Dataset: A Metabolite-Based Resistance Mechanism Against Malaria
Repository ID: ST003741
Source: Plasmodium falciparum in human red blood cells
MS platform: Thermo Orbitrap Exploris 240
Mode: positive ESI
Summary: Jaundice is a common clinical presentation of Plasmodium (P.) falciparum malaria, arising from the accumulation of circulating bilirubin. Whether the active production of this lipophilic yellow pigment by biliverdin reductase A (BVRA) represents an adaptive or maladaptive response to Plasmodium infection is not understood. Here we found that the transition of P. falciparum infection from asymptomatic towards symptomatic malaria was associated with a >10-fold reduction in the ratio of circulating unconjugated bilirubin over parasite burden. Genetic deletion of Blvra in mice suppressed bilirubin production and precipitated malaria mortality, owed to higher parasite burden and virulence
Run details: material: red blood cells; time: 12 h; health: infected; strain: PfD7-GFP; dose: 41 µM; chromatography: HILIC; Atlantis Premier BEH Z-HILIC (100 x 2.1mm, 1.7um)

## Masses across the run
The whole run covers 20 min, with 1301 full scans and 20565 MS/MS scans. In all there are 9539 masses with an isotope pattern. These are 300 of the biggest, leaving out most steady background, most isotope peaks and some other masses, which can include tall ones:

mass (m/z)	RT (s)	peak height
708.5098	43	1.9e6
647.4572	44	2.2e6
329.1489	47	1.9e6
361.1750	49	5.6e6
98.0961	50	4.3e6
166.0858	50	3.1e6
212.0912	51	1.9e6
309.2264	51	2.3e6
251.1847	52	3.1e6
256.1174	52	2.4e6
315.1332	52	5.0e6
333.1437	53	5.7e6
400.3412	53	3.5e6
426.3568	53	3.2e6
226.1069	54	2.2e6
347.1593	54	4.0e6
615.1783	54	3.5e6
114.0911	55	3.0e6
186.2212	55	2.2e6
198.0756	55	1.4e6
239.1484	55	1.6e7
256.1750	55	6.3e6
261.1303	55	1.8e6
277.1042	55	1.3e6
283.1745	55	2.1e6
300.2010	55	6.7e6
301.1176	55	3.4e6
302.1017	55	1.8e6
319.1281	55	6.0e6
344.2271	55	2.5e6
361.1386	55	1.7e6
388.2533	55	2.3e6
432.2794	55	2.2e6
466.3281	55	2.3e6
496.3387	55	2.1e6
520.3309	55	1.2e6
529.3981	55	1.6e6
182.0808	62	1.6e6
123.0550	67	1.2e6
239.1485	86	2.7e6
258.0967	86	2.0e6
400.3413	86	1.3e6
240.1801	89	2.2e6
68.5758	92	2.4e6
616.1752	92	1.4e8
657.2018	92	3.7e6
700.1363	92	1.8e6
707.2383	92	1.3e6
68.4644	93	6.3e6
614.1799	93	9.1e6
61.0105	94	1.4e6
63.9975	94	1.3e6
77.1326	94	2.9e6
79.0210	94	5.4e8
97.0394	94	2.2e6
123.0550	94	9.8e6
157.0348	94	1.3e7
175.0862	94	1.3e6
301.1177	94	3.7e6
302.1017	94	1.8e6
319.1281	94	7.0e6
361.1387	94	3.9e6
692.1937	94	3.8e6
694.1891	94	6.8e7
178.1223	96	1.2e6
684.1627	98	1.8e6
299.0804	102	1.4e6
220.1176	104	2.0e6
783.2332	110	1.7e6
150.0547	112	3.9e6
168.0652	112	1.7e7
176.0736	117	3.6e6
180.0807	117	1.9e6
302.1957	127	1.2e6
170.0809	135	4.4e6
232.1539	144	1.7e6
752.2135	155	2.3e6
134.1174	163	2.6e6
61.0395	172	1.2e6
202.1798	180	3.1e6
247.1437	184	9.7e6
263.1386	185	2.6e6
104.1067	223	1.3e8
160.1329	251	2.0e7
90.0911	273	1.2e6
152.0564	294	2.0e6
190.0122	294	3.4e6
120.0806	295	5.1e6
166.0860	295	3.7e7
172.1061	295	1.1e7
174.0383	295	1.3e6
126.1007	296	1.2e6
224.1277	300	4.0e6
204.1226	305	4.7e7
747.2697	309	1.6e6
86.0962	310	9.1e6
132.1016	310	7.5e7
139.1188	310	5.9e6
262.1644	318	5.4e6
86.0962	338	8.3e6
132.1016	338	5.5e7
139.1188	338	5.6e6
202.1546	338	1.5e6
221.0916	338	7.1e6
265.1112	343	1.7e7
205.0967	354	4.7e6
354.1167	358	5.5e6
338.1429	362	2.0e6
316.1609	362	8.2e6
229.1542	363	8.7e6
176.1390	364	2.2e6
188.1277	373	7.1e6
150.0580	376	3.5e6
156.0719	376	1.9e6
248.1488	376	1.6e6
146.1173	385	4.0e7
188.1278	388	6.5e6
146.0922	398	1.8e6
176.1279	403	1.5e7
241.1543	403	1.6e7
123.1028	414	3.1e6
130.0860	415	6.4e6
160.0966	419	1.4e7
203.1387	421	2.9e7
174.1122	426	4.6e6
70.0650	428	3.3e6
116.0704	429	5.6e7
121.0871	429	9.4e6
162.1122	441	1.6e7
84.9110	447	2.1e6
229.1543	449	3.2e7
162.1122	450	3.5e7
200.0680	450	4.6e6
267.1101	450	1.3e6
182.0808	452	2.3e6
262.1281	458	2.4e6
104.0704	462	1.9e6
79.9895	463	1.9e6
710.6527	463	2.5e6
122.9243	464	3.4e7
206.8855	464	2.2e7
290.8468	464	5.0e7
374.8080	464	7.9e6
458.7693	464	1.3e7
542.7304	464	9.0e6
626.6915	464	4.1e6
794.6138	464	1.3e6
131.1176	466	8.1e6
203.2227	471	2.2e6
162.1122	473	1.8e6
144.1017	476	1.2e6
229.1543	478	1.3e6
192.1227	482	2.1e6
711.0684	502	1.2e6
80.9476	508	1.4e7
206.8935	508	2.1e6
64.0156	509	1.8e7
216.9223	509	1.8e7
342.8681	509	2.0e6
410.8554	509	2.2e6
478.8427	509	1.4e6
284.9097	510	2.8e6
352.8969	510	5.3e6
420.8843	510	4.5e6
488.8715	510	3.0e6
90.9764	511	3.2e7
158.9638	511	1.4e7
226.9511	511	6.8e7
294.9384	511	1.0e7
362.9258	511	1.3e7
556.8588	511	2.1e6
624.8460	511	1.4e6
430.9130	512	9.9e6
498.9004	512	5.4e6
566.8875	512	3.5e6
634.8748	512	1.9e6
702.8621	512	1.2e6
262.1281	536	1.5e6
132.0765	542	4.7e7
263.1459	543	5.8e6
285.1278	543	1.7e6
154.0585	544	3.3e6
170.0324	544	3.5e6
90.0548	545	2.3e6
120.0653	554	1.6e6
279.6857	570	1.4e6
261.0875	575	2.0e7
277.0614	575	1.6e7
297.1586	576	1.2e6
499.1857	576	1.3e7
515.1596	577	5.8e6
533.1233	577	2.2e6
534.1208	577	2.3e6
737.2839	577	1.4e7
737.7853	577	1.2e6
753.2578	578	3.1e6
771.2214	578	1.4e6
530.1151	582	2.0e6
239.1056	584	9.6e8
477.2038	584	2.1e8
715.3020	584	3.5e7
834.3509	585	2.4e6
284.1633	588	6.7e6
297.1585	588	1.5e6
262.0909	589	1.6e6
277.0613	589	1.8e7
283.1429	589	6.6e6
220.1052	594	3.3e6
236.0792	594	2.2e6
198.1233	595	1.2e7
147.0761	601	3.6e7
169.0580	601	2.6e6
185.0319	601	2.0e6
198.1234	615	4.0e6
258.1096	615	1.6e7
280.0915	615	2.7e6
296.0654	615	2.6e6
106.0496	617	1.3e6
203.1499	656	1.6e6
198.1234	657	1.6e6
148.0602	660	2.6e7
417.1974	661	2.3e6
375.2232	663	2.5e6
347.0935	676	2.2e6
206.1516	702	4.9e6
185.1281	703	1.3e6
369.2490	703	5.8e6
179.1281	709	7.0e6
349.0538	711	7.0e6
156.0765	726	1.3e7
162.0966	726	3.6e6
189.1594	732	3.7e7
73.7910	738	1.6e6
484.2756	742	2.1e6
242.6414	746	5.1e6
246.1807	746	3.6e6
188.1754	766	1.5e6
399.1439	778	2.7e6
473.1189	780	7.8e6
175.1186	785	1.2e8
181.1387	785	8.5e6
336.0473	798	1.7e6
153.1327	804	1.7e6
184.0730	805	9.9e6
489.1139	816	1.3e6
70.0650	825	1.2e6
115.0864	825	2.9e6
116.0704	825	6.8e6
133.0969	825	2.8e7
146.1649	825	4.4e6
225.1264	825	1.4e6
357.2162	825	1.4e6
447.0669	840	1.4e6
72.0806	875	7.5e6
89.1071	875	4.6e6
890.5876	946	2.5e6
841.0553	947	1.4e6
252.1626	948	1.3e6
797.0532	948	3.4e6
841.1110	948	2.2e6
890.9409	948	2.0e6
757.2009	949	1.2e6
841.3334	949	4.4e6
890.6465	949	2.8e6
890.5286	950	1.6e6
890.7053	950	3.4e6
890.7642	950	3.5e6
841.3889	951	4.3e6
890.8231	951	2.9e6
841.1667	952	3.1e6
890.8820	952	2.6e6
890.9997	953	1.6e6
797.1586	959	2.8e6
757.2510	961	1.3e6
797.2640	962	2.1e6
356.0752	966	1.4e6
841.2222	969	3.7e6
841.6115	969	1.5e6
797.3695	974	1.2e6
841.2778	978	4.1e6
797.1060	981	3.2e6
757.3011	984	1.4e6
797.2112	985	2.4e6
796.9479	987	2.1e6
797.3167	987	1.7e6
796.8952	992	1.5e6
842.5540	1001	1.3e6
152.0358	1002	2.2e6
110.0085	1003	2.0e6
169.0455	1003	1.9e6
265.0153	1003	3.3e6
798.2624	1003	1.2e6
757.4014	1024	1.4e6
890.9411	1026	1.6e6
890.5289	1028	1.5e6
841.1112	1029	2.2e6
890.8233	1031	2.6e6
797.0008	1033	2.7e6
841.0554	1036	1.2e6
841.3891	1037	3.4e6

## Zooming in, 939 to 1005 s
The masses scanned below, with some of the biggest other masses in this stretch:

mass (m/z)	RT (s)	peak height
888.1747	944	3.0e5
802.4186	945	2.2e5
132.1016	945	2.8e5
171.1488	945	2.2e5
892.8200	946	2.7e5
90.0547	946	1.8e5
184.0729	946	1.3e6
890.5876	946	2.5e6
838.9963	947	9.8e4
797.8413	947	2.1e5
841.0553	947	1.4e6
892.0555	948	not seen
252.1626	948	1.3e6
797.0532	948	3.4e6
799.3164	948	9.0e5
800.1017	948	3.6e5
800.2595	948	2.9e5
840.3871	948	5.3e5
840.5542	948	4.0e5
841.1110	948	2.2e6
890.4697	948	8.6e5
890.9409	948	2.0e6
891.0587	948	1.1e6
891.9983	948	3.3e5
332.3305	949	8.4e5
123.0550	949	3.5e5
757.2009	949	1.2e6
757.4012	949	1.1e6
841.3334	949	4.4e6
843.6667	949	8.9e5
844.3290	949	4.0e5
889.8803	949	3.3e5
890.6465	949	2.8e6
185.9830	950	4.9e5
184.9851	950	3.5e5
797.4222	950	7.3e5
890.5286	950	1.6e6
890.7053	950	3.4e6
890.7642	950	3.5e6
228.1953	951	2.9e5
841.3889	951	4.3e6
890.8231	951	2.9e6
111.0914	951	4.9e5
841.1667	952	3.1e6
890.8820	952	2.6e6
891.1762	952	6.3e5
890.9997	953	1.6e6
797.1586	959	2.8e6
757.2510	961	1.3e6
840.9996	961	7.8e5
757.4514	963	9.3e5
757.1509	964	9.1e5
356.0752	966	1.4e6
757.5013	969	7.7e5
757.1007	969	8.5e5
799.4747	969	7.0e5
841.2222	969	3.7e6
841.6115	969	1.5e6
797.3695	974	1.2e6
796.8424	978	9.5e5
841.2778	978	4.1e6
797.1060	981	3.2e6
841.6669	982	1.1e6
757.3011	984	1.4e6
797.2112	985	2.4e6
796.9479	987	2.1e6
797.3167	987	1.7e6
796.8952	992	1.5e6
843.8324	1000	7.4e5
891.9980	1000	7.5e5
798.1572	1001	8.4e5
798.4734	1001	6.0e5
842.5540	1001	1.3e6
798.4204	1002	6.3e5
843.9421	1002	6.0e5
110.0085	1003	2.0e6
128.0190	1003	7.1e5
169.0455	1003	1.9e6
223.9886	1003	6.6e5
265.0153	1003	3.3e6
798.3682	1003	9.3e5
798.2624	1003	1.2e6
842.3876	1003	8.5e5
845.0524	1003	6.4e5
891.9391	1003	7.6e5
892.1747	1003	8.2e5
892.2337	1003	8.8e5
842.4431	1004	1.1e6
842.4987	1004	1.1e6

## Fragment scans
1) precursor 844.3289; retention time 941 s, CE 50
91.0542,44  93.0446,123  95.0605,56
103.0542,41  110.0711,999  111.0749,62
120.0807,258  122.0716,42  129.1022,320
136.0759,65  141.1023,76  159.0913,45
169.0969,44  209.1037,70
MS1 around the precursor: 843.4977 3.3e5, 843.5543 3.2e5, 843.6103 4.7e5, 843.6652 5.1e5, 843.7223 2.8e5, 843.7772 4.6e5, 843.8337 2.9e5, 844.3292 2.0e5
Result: Small ions: 141.1023 C7H13N2O+, 136.0759 C8H10NO+, 129.1022 C6H13N2O+, 120.0807 C8H10N+, 110.0711 C5H8N3+, 95.0605 C5H7N2+, 93.0446 C5H5N2+. The spectrum may be mixed.

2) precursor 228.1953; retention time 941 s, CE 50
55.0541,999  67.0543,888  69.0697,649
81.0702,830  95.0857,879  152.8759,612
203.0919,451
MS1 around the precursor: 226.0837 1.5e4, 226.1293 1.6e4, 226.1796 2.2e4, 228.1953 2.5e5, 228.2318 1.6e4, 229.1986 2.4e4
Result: Ion formula C13H26NO2+; adduct and structure open. Estimated probability 1.00.
Assigned peaks: m/z 95.0857 C7H11+ loss of C6H15NO2 | m/z 81.0702 C6H9+ loss of C7H17NO2 | m/z 69.0697 C5H9+ loss of C8H17NO2 | m/z 67.0543 C5H7+ loss of C8H19NO2 | m/z 55.0541 C4H7+ loss of C9H19NO2

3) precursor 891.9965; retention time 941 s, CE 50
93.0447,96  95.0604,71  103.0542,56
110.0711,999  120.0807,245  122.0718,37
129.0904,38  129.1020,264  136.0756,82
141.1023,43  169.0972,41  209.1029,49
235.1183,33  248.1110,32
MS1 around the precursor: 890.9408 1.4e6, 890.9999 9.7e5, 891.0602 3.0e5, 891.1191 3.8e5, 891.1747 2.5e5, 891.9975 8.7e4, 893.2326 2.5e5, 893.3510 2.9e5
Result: Small ions: 136.0756 C8H10NO+, 129.1020 C6H13N2O+, 120.0807 C8H10N+, 110.0711 C5H8N3+, 103.0542 C8H7+, 95.0604 C5H7N2+, 93.0447 C5H5N2+. The spectrum may be mixed.

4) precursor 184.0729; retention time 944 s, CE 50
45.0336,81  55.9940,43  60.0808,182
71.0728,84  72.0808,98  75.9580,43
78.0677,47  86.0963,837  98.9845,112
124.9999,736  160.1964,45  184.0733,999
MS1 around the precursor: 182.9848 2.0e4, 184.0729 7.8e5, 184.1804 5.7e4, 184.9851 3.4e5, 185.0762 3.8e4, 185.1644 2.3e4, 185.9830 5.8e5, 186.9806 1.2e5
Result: Ion formula C5H15NO4P+; adduct and structure open. Estimated probability 1.00.
Assigned peaks: m/z 184.0733 precursor | m/z 124.9999 C2H6O4P+ loss of C3H9N | m/z 98.9845 H4O4P+ loss of C5H11N | m/z 86.0963 C5H12N+ loss of H3PO4 | m/z 72.0808 C4H10N+ loss of CH5O4P | m/z 60.0808 C3H10N+ loss of C2H5O4P | m/z 45.0336 C2H5O+ loss of C3H10NO3P

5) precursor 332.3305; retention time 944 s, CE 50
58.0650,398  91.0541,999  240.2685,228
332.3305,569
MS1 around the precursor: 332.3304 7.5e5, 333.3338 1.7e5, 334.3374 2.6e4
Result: [M]+ of C23H42N: Benzyl-dimethyl-tetradecylammonium, CCCCCCCCCCCCCC[N+](C)(C)Cc1ccccc1, or an isomer much like it. Estimated probability 0.96. Likely class: Benzene and substituted derivatives.
Assigned peaks: m/z 332.3305 precursor | m/z 240.2685 C16H34N+ loss of C7H8 | m/z 91.0541 C7H7+ | m/z 58.0650 C3H8N+

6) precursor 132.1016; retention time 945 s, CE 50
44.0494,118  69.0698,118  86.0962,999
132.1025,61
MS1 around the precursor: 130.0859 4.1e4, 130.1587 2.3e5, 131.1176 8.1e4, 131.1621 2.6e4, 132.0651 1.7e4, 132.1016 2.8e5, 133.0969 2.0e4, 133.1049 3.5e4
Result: [M+H]+ of C6H13NO2; probably Leucine, CC(C)CC(N)C(=O)O or a near isomer. Estimated probability 0.82. Likely class: Carboxylic acids and derivatives.
Assigned peaks: m/z 132.1025 precursor | m/z 86.0962 C5H12N+ loss of CH2O2 | m/z 69.0698 C5H9+ loss of CH5NO2 | m/z 44.0494 C2H6N+ loss of C4H8O2

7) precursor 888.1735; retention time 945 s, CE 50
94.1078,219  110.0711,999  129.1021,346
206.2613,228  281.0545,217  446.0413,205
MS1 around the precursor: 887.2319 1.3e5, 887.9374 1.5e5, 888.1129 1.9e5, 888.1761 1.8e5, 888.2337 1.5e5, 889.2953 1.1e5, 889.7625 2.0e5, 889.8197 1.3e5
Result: Small ions: 129.1021 C6H13N2O+, 110.0711 C5H8N3+. The spectrum may be mixed.

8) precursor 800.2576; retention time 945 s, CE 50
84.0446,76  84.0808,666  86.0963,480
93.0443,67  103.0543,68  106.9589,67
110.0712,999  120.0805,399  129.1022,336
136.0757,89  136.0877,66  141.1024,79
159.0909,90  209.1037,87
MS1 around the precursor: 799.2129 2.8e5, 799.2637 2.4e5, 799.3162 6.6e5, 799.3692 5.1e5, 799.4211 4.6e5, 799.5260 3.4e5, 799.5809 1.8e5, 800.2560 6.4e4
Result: Small ions: 141.1024 C7H13N2O+, 136.0757 C8H10NO+, 129.1022 C6H13N2O+, 120.0805 C8H10N+, 110.0712 C5H8N3+, 103.0543 C8H7+, 93.0443 C5H5N2+, 86.0963 C5H12N+, 84.0808 C5H10N+, 84.0446 C4H6NO+. The spectrum may be mixed.

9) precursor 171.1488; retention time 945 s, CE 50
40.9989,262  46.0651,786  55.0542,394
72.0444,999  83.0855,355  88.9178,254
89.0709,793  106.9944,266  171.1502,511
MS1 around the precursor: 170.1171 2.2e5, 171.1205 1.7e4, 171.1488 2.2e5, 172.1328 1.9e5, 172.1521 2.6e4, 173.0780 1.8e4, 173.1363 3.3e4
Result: 3-Cyclohexyl-1,1-dimethylurea, CN(C)C(=O)NC1CCCCC1; C9H18N2O, [M+H]+. No standard was run. Estimated probability 0.91. Likely class: Organic carbonic acids and derivatives.
Structure candidates for C9H18N2O [M+H]+, most likely first: 3-Cyclohexyl-1,1-dimethylurea, CN(C)C(=O)NC1CCCCC1 (0.91) | none of these (0.09)
Assigned peaks: m/z 171.1502 precursor | m/z 89.0709 C3H9N2O+ loss of C6H10 | m/z 83.0855 C6H11+ from *C1CCCCC1 | m/z 72.0444 C3H6NO+ loss of C6H13N | m/z 55.0542 C4H7+ loss of C5H12N2O | m/z 46.0651 C2H8N+ loss of C7H11NO

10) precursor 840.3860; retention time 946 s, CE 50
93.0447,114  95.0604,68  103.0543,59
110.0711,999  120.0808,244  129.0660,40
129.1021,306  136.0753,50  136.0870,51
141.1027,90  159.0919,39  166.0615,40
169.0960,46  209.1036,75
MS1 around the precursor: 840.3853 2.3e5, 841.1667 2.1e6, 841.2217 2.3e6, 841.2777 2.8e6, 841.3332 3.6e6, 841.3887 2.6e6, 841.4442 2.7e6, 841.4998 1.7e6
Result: Small ions: 136.0870 C7H10N3+, 129.1021 C6H13N2O+, 120.0808 C8H10N+, 110.0711 C5H8N3+, 103.0543 C8H7+, 95.0604 C5H7N2+, 93.0447 C5H5N2+. The spectrum may be mixed.

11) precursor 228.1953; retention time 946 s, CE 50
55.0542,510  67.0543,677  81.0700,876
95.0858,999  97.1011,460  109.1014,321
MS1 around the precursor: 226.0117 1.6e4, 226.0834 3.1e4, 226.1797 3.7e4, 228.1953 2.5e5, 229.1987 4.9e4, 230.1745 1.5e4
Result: Ion formula C13H26NO2+; adduct and structure open. Estimated probability 1.00.
Assigned peaks: m/z 109.1014 C8H13+ loss of C5H13NO2 | m/z 97.1011 C7H13+ loss of C6H13NO2 | m/z 95.0858 C7H11+ loss of C6H15NO2 | m/z 81.0700 C6H9+ loss of C7H17NO2 | m/z 67.0543 C5H7+ loss of C8H19NO2 | m/z 55.0542 C4H7+ loss of C9H19NO2

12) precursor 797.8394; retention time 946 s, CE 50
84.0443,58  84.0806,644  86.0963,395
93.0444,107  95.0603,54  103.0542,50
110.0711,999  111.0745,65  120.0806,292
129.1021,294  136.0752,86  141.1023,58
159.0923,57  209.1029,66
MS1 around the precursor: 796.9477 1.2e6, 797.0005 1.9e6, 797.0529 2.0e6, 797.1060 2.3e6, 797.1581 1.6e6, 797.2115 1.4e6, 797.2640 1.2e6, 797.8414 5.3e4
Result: Small ions: 141.1023 C7H13N2O+, 136.0752 C8H10NO+, 129.1021 C6H13N2O+, 120.0806 C8H10N+, 110.0711 C5H8N3+, 95.0603 C5H7N2+, 93.0444 C5H5N2+, 86.0963 C5H12N+, 84.0806 C5H10N+, 84.0443 C4H6NO+. The spectrum may be mixed.

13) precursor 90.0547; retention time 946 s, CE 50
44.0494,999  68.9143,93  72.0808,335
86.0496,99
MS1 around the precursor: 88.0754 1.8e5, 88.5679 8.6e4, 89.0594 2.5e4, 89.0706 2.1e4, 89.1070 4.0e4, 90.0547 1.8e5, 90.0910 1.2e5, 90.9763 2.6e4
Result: Ion C3H8NO2+, likely [M+H]+ of C3H7NO2; structure open. Estimated probability 0.83.
Structure candidates for C3H7NO2 [M+H]+, most likely first: Sarcosine, CNCC(=O)O (0.34) | none of these (0.66)
Assigned peaks: m/z 44.0494 C2H6N+ loss of CH2O2

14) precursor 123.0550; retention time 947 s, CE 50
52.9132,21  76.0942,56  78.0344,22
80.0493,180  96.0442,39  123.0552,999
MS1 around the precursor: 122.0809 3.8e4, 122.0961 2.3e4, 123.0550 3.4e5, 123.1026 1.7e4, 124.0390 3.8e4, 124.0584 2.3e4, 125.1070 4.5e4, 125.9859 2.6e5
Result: Ion C6H7N2O+, likely [M+H]+ of C6H6N2O; structure open. Estimated probability 0.90.
Structure candidates for C6H6N2O [M+H]+, most likely first: Nicotinamide, NC(=O)c1cccnc1 (0.43) | Isonicotinamide, NC(=O)c1ccncc1 (0.12) | none of these (0.45)
Assigned peaks: m/z 123.0552 precursor | m/z 96.0442 C5H6NO+ loss of HCN | m/z 80.0493 C5H6N+ loss of HNCO | m/z 78.0344 C5H4N+ loss of CH3NO

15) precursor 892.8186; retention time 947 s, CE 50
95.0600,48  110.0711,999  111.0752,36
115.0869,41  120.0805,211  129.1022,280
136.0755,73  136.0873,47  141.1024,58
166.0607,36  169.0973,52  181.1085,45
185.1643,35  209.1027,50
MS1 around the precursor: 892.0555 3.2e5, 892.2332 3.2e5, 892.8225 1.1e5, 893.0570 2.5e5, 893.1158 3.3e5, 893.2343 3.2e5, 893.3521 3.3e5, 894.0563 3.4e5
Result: Small ions: 169.0973 C8H13N2O2+, 141.1024 C7H13N2O+, 136.0755 C8H10NO+, 129.1022 C6H13N2O+, 120.0805 C8H10N+, 110.0711 C5H8N3+. The spectrum may be mixed.

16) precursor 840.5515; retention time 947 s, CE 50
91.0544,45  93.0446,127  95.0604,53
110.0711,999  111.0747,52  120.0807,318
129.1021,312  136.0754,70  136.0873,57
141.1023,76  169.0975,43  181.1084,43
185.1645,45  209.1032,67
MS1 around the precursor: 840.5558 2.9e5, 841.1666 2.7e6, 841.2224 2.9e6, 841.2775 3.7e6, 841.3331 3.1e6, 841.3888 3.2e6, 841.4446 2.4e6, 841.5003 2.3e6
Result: Small ions: 141.1023 C7H13N2O+, 136.0754 C8H10NO+, 129.1021 C6H13N2O+, 120.0807 C8H10N+, 110.0711 C5H8N3+, 95.0604 C5H7N2+, 93.0446 C5H5N2+. The spectrum may be mixed.

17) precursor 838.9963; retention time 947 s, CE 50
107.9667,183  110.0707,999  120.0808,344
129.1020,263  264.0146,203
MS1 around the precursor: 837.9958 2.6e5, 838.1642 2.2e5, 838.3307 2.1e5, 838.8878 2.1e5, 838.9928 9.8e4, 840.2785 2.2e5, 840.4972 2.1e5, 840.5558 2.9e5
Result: Small ions: 129.1020 C6H13N2O+, 120.0808 C8H10N+, 110.0707 C5H8N3+. The spectrum may be mixed.

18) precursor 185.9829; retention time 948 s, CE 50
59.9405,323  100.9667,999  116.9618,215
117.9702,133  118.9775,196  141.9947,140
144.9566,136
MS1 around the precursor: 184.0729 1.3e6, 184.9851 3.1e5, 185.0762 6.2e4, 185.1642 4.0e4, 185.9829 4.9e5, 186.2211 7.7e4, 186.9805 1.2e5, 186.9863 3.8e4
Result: Likely inorganic or metal-containing ion. Estimated probability 0.80.

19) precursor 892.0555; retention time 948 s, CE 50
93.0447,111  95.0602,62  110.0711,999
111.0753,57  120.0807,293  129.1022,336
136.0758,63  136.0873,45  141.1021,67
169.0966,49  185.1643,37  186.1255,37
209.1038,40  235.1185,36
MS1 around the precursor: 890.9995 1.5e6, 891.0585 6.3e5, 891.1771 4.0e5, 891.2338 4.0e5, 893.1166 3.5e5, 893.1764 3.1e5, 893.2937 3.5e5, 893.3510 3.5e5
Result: Small ions: 141.1021 C7H13N2O+, 136.0758 C8H10NO+, 129.1022 C6H13N2O+, 120.0807 C8H10N+, 110.0711 C5H8N3+, 95.0602 C5H7N2+, 93.0447 C5H5N2+.

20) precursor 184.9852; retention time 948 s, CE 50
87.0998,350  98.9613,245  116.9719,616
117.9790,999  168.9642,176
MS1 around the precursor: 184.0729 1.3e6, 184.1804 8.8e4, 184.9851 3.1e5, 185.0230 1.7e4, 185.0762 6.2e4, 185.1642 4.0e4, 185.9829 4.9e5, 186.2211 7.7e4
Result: Likely inorganic or metal-containing ion. Estimated probability 0.65.

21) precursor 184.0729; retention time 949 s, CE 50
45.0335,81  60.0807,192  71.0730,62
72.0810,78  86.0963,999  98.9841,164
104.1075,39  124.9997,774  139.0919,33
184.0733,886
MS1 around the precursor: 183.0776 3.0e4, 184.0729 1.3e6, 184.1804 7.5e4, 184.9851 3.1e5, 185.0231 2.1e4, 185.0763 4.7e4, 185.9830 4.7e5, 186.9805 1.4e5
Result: Ion formula C5H15NO4P+; adduct and structure open. Estimated probability 1.00.
Assigned peaks: m/z 184.0733 precursor | m/z 124.9997 C2H6O4P+ loss of C3H9N | m/z 98.9841 H4O4P+ loss of C5H11N | m/z 86.0963 C5H12N+ loss of H3PO4 | m/z 72.0810 C4H10N+ loss of CH5O4P | m/z 60.0807 C3H10N+ loss of C2H5O4P | m/z 45.0335 C2H5O+ loss of C3H10NO3P

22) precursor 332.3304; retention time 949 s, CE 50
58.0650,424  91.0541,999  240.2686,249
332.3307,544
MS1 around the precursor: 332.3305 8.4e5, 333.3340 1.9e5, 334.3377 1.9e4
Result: [M]+ of C23H42N: Benzyl-dimethyl-tetradecylammonium, CCCCCCCCCCCCCC[N+](C)(C)Cc1ccccc1, or an isomer much like it. Estimated probability 0.96. Likely class: Benzene and substituted derivatives.
Assigned peaks: m/z 332.3307 precursor | m/z 240.2686 C16H34N+ loss of C7H8 | m/z 91.0541 C7H7+ | m/z 58.0650 C3H8N+

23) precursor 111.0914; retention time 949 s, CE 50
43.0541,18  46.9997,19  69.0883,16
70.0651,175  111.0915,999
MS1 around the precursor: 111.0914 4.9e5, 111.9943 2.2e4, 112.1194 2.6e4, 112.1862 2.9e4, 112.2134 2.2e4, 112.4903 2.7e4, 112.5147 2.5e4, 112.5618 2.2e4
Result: Ion formula C6H11N2+; adduct and structure open. Estimated probability 0.99.
Assigned peaks: m/z 111.0915 precursor | m/z 70.0651 C4H8N+ loss of C2H3N | m/z 43.0541 C3H7+ loss of C3H4N2

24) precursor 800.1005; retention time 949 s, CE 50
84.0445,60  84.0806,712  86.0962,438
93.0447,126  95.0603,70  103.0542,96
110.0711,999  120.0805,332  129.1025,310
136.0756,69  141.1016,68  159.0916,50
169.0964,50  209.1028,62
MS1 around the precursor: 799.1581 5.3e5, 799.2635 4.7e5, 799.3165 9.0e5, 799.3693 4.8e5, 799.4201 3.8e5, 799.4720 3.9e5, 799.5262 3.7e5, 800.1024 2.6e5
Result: Small ions: 136.0756 C8H10NO+, 129.1025 C6H13N2O+, 120.0805 C8H10N+, 110.0711 C5H8N3+, 103.0542 C8H7+, 95.0603 C5H7N2+, 93.0447 C5H5N2+, 86.0962 C5H12N+, 84.0806 C5H10N+, 84.0445 C4H6NO+. The spectrum may be mixed.

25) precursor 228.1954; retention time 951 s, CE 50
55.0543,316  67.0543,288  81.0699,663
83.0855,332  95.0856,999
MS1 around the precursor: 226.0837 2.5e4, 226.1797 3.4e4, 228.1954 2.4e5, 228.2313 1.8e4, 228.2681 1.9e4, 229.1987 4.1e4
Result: Ion formula C13H26NO2+; adduct and structure open. Estimated probability 1.00.
Assigned peaks: m/z 95.0856 C7H11+ loss of C6H15NO2 | m/z 83.0855 C6H11+ loss of C7H15NO2 | m/z 81.0699 C6H9+ loss of C7H17NO2 | m/z 67.0543 C5H7+ loss of C8H19NO2 | m/z 55.0543 C4H7+ loss of C9H19NO2

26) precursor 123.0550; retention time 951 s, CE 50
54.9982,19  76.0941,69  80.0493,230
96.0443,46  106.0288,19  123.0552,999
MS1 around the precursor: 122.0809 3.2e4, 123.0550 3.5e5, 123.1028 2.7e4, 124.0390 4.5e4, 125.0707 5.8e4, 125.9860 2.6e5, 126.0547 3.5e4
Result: Ion C6H7N2O+, likely [M+H]+ of C6H6N2O; structure open. Estimated probability 0.95.
Structure candidates for C6H6N2O [M+H]+, most likely first: Nicotinamide, NC(=O)c1cccnc1 (0.48) | Isonicotinamide, NC(=O)c1ccncc1 (0.10) | none of these (0.42)
Assigned peaks: m/z 123.0552 precursor | m/z 106.0288 C6H4NO+ loss of NH3 | m/z 96.0443 C5H6NO+ loss of HCN | m/z 80.0493 C5H6N+ loss of HNCO

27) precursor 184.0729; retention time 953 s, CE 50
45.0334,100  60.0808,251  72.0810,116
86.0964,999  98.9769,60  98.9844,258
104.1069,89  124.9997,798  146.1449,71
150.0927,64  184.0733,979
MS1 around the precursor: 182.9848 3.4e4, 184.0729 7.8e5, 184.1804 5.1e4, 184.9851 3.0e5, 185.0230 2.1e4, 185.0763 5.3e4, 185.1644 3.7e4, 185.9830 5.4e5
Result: Ion formula C5H15NO4P+; adduct and structure open. Estimated probability 1.00.
Assigned peaks: m/z 184.0733 precursor | m/z 124.9997 C2H6O4P+ loss of C3H9N | m/z 104.1069 C5H14NO+ loss of HPO3 | m/z 98.9844 H4O4P+ loss of C5H11N | m/z 86.0964 C5H12N+ loss of H3PO4 | m/z 72.0810 C4H10N+ loss of CH5O4P | m/z 60.0808 C3H10N+ loss of C2H5O4P | m/z 45.0334 C2H5O+ loss of C3H10NO3P

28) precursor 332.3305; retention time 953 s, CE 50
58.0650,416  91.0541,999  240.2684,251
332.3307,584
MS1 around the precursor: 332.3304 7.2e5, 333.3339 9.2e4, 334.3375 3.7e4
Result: Ion formula C23H42N+; adduct and structure open. Estimated probability 1.00. Likely class: Benzene and substituted derivatives.
Assigned peaks: m/z 332.3307 precursor | m/z 240.2684 C16H34N+ loss of C7H8 | m/z 91.0541 C7H7+ | m/z 58.0650 C3H8N+

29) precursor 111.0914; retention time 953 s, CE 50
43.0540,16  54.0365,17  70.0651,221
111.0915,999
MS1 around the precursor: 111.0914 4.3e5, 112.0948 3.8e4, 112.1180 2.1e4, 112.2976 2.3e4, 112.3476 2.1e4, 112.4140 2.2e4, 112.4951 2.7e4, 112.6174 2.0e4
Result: Ion formula C6H11N2+; adduct and structure open. Estimated probability 0.99.
Assigned peaks: m/z 111.0915 precursor | m/z 70.0651 C4H8N+ loss of C2H3N | m/z 43.0540 C3H7+ loss of C3H4N2

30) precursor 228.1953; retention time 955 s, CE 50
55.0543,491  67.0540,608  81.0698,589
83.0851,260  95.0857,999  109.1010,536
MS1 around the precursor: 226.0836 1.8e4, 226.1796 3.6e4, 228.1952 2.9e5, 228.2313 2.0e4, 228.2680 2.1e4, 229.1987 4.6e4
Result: Ion formula C13H26NO2+; adduct and structure open. Estimated probability 1.00.
Assigned peaks: m/z 109.1010 C8H13+ loss of C5H13NO2 | m/z 95.0857 C7H11+ loss of C6H15NO2 | m/z 83.0851 C6H11+ loss of C7H15NO2 | m/z 81.0698 C6H9+ loss of C7H17NO2 | m/z 67.0540 C5H7+ loss of C8H19NO2 | m/z 55.0543 C4H7+ loss of C9H19NO2

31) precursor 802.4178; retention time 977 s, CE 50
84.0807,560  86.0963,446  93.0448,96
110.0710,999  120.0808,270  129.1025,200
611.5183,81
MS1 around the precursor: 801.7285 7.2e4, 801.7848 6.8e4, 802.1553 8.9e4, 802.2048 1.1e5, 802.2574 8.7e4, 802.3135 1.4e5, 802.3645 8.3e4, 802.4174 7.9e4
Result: Small ions: 129.1025 C6H13N2O+, 120.0808 C8H10N+, 110.0710 C5H8N3+, 93.0448 C5H5N2+, 86.0963 C5H12N+, 84.0807 C5H10N+. The spectrum may be mixed.

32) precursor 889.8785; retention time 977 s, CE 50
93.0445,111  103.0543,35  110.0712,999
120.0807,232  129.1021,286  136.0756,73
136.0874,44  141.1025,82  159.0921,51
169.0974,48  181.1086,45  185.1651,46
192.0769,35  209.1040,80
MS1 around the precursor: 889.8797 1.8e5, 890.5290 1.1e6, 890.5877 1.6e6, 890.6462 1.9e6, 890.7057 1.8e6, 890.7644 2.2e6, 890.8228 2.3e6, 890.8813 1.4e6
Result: Small ions: 141.1025 C7H13N2O+, 136.0756 C8H10NO+, 129.1021 C6H13N2O+, 120.0807 C8H10N+, 110.0712 C5H8N3+, 93.0445 C5H5N2+. The spectrum may be mixed.

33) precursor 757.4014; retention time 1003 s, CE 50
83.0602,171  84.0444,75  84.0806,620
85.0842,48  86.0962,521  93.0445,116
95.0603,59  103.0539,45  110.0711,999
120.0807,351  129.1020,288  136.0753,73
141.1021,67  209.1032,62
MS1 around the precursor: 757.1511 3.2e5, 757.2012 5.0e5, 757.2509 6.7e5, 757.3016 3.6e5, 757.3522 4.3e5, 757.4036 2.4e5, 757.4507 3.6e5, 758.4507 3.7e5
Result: Small ions: 141.1021 C7H13N2O+, 136.0753 C8H10NO+, 129.1020 C6H13N2O+, 120.0807 C8H10N+, 110.0711 C5H8N3+, 95.0603 C5H7N2+, 93.0445 C5H5N2+, 86.0962 C5H12N+, 84.0806 C5H10N+, 84.0444 C4H6NO+, 83.0602 C4H7N2+. The spectrum may be mixed.

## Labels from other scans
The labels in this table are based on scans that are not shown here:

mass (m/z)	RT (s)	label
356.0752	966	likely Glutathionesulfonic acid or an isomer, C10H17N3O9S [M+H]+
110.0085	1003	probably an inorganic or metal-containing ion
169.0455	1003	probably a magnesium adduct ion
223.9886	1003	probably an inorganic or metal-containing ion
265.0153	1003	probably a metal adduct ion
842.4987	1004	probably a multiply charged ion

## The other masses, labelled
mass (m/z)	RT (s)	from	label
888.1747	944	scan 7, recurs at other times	no label (perhaps background, or a peak's tail)
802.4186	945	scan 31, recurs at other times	no label (perhaps background, or a peak's tail)
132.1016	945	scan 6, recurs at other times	likely Leucine or an isomer, C6H13NO2 [M+H]+ (perhaps background, or a peak's tail)
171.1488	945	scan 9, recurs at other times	3-Cyclohexyl-1,1-dimethylurea, C9H18N2O [M+H]+ (perhaps background, or a peak's tail)
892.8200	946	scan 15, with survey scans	probably an isotope peak of 890.8231
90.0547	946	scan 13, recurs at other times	probably C3H7NO2 [M+H]+ (perhaps background, or a peak's tail)
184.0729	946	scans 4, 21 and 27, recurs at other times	C5H15NO4P+ (perhaps background, or a peak's tail)
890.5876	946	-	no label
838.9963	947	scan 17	no label
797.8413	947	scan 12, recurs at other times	no label (perhaps background, or a peak's tail)
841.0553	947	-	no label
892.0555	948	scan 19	no label
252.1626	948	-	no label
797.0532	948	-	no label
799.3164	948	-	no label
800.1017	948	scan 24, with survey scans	probably an isotope peak of 797.1060
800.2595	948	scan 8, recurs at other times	no label (perhaps background, or a peak's tail)
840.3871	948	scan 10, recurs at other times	no label (perhaps background, or a peak's tail)
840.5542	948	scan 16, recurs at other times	no label (perhaps background, or a peak's tail)
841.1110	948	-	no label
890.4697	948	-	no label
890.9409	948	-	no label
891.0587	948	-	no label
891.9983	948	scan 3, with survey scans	probably an isotope peak of 890.9997
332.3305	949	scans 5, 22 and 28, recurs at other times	Benzyl-dimethyl-tetradecylammonium or an isomer, C23H42N [M]+, usually a lab contaminant (perhaps background, or a peak's tail)
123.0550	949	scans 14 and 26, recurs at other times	probably C6H6N2O [M+H]+ (perhaps background, or a peak's tail)
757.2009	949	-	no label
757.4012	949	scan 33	no label
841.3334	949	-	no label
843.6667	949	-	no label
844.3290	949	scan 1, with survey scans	probably an isotope peak of 841.3334
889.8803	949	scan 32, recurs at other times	no label (perhaps background, or a peak's tail)
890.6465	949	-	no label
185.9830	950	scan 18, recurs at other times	probably an inorganic or metal-containing ion (perhaps background, or a peak's tail)
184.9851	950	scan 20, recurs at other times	probably an inorganic or metal-containing ion (perhaps background, or a peak's tail)
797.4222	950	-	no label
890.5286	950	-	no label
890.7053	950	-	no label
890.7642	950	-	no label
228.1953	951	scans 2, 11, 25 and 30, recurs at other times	C13H26NO2+ (perhaps background, or a peak's tail)
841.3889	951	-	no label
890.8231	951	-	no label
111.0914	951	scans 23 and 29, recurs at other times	C6H11N2+ (perhaps background, or a peak's tail)
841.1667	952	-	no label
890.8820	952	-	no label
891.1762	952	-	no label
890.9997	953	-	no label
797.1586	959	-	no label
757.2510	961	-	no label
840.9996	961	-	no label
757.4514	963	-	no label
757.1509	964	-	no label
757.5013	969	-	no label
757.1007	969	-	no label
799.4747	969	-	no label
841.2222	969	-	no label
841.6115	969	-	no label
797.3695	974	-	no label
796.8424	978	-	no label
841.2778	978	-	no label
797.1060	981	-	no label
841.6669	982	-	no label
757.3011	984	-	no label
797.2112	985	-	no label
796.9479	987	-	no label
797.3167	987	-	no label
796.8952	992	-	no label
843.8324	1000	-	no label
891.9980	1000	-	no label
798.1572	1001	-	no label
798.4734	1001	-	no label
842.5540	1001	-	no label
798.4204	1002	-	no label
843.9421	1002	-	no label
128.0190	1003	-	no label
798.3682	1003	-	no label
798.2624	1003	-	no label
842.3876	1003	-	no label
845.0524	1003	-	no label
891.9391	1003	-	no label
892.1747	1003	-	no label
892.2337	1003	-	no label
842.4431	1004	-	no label